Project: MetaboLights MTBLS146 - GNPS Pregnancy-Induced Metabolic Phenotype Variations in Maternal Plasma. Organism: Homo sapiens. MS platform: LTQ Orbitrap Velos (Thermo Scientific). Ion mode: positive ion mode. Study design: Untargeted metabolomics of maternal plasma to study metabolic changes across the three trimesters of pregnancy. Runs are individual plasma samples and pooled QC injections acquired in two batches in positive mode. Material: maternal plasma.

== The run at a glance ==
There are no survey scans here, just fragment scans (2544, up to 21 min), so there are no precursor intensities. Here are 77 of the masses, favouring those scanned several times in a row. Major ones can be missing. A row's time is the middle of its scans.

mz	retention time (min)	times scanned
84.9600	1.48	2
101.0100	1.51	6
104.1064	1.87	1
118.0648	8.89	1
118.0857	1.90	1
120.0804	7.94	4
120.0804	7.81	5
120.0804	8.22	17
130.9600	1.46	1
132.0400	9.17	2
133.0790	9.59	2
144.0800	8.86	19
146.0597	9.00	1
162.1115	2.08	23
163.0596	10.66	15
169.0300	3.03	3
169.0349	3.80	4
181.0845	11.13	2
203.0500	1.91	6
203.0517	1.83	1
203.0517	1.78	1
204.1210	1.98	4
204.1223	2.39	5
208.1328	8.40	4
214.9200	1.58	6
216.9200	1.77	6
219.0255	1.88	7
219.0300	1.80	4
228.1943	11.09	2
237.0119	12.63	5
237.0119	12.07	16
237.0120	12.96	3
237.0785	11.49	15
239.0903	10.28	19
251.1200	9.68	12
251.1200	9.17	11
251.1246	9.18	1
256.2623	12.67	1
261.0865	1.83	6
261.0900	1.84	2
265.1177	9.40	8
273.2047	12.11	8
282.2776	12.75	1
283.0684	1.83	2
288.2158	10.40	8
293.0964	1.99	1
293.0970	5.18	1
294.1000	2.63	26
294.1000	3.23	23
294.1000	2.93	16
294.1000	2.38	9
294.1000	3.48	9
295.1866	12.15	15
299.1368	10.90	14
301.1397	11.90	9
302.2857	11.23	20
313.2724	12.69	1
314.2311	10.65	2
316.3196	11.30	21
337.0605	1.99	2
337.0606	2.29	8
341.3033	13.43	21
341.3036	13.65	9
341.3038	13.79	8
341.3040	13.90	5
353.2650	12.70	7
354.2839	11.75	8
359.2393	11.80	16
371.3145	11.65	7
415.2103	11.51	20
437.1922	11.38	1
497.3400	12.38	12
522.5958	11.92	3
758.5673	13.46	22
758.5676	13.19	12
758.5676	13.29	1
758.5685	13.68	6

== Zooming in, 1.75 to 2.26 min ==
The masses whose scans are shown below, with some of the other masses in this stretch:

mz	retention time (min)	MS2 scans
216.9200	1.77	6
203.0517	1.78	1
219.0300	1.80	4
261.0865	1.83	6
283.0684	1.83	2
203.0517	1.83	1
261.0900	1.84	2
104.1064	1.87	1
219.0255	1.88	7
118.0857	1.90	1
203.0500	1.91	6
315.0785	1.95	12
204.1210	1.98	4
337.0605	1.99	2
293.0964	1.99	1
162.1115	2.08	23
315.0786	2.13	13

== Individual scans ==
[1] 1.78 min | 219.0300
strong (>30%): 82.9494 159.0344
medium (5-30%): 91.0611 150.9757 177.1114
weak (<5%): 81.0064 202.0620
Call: Likely inorganic or metal-containing ion. This scan alone may not settle the call. Estimated probability 0.78.

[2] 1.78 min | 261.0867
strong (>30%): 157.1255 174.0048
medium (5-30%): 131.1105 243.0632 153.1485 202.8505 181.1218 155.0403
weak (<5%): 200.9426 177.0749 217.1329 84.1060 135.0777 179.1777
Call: The ion is C8H18N2NaO4S+. This scan alone may not settle the call. Much of the strong signal is not assigned to this ion.

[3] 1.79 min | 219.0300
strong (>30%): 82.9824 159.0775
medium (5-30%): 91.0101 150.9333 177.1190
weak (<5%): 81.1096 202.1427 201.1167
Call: Likely inorganic or metal-containing ion. This scan alone may not settle the call. Estimated probability 0.78.

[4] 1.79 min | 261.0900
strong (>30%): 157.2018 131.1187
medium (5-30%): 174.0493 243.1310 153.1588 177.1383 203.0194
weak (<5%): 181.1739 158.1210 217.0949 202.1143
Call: The ion is C8H18N2NaO4S+. This scan alone may not settle the call. Much of the strong signal is not assigned to this ion.

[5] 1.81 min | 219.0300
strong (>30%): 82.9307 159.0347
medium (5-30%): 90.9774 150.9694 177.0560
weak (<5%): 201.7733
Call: Likely inorganic or metal-containing ion. This scan alone may not settle the call. Estimated probability 0.78.

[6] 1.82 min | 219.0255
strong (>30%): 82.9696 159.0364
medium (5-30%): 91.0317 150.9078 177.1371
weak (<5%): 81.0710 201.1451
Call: Likely inorganic or metal-containing ion. This scan alone may not settle the call. Estimated probability 0.78.

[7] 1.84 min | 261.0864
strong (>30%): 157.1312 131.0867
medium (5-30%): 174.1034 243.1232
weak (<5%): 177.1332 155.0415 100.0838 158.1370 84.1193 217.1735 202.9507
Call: The ion is C8H18N2NaO4S+. This scan alone may not settle the call.

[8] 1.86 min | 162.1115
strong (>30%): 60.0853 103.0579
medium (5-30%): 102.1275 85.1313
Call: Best ion formula, uncertain: C7H16NO3+. This scan alone may not settle the call. Much of the strong signal is not assigned to this ion.

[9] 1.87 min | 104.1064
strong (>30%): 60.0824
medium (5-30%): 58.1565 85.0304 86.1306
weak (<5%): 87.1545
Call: Best ion formula, uncertain: C5H14NO+. Much of the strong signal is not assigned to this ion.

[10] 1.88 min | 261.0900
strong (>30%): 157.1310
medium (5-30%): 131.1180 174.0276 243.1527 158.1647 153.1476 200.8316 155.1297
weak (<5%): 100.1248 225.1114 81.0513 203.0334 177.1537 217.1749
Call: Best ion formula, uncertain: C8H18N2NaO4S+. This scan alone may not settle the call.

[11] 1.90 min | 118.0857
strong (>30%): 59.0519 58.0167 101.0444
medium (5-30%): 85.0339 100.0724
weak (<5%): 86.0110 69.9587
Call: Best ion formula, uncertain: C5H12NO2+. Much of the strong signal is not assigned to this ion.

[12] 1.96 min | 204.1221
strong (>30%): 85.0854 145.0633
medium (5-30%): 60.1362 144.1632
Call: The ion is C9H18NO4+. This scan alone may not settle the call.

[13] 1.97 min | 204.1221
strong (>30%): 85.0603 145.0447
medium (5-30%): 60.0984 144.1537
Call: The ion is C9H18NO4+. This scan alone may not settle the call. Much of the strong signal is not assigned to this ion.

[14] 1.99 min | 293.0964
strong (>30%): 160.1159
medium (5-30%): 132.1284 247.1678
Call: The ion is C10H17N2O8+. This scan alone may not settle the call. Much of the strong signal is not assigned to this ion.

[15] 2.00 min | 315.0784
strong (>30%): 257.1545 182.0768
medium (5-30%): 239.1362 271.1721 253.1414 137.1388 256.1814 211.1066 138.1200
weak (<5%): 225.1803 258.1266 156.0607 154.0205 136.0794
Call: Best ion formula, uncertain: C10H16N2NaO8+. This scan alone may not settle the call. Much of the strong signal is not assigned to this ion.

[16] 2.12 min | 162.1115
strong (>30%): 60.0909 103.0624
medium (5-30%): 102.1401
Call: Best ion formula, uncertain: C7H16NO3+. This scan alone may not settle the call. Much of the strong signal is not assigned to this ion.

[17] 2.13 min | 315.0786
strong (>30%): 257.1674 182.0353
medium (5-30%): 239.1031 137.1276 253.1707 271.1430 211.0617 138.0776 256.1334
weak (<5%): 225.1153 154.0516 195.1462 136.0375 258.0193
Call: Best ion formula, uncertain: C10H16N2NaO8+. This scan alone may not settle the call. Much of the strong signal is not assigned to this ion.

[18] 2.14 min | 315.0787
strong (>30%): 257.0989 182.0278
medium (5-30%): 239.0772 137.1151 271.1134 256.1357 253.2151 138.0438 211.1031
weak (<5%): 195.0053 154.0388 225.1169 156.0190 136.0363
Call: Best ion formula, uncertain: C10H16N2NaO8+. This scan alone may not settle the call. Much of the strong signal is not assigned to this ion.

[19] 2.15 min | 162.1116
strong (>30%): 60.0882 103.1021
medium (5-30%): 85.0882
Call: The ion is C7H16NO3+. This scan alone may not settle the call. Much of the strong signal is not assigned to this ion.

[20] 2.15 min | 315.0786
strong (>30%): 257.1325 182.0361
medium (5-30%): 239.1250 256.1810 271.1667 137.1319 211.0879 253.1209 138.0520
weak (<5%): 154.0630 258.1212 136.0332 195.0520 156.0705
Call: Best ion formula, uncertain: C10H16N2NaO8+. This scan alone may not settle the call. Much of the strong signal is not assigned to this ion.

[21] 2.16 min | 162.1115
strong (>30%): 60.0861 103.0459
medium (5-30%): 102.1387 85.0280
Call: The ion is C7H16NO3+. This scan alone may not settle the call. Much of the strong signal is not assigned to this ion.

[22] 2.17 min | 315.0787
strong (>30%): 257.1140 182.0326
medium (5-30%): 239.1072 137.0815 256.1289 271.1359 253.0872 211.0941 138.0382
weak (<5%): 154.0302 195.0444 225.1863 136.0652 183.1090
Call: Best ion formula, uncertain: C10H16N2NaO8+. This scan alone may not settle the call. Much of the strong signal is not assigned to this ion.

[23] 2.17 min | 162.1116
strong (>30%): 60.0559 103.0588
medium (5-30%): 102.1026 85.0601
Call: Best ion formula, uncertain: C7H16NO3+. This scan alone may not settle the call. Estimated probability 0.63.

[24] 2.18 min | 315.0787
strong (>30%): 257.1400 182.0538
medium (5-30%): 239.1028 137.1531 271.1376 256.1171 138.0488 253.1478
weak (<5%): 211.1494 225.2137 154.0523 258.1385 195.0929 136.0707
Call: Best ion formula, uncertain: C10H16N2NaO8+. This scan alone may not settle the call. Much of the strong signal is not assigned to this ion.

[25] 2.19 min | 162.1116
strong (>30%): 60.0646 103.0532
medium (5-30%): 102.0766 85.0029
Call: Best ion formula, uncertain: C7H16NO3+. This scan alone may not settle the call. Much of the strong signal is not assigned to this ion.

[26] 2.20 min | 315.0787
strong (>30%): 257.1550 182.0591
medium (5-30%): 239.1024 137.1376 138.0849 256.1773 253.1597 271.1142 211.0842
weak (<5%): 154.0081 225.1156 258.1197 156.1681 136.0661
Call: Best ion formula, uncertain: C10H16N2NaO8+. This scan alone may not settle the call. Much of the strong signal is not assigned to this ion.

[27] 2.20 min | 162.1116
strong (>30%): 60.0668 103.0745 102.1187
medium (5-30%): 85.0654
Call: Best ion formula, uncertain: C7H16NO3+. This scan alone may not settle the call. Much of the strong signal is not assigned to this ion.

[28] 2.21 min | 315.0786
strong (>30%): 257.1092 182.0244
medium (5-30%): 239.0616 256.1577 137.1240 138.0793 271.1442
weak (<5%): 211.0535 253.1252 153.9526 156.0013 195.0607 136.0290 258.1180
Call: Best ion formula, uncertain: C10H16N2NaO8+. This scan alone may not settle the call. Much of the strong signal is not assigned to this ion.

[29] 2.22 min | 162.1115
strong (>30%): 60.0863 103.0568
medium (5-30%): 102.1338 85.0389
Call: Best ion formula, uncertain: C7H16NO3+. This scan alone may not settle the call. Much of the strong signal is not assigned to this ion.

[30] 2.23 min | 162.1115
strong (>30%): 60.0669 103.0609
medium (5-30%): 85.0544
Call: Best ion formula, uncertain: C7H16NO3+. This scan alone may not settle the call. Much of the strong signal is not assigned to this ion.

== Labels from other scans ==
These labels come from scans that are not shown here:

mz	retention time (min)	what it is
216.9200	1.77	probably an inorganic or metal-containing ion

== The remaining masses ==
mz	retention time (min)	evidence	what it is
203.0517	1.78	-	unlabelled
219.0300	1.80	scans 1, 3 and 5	probably an inorganic or metal-containing ion
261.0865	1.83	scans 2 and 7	probably C8H18N2NaO4S+ (the spectrum may be mixed)
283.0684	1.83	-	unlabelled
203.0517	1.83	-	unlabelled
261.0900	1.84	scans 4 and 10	probably C8H18N2NaO4S+ (the spectrum may be mixed)
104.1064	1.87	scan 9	tentatively C5H14NO+ (the spectrum may be mixed)
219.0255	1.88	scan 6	probably an inorganic or metal-containing ion
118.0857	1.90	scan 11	tentatively C5H12NO2+ (the spectrum may be mixed)
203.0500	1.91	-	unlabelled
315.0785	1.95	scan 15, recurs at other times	tentatively C10H16N2NaO8+ (the spectrum may be mixed) (perhaps background, or a peak's tail)
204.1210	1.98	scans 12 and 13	probably C9H18NO4+
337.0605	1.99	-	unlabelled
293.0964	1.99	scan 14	probably C10H17N2O8+ (the spectrum may be mixed)
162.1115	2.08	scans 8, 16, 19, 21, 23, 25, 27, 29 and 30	tentatively C7H16NO3+ (the spectrum may be mixed)
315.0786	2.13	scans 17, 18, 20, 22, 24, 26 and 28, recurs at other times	tentatively C10H16N2NaO8+ (the spectrum may be mixed) (perhaps background, or a peak's tail)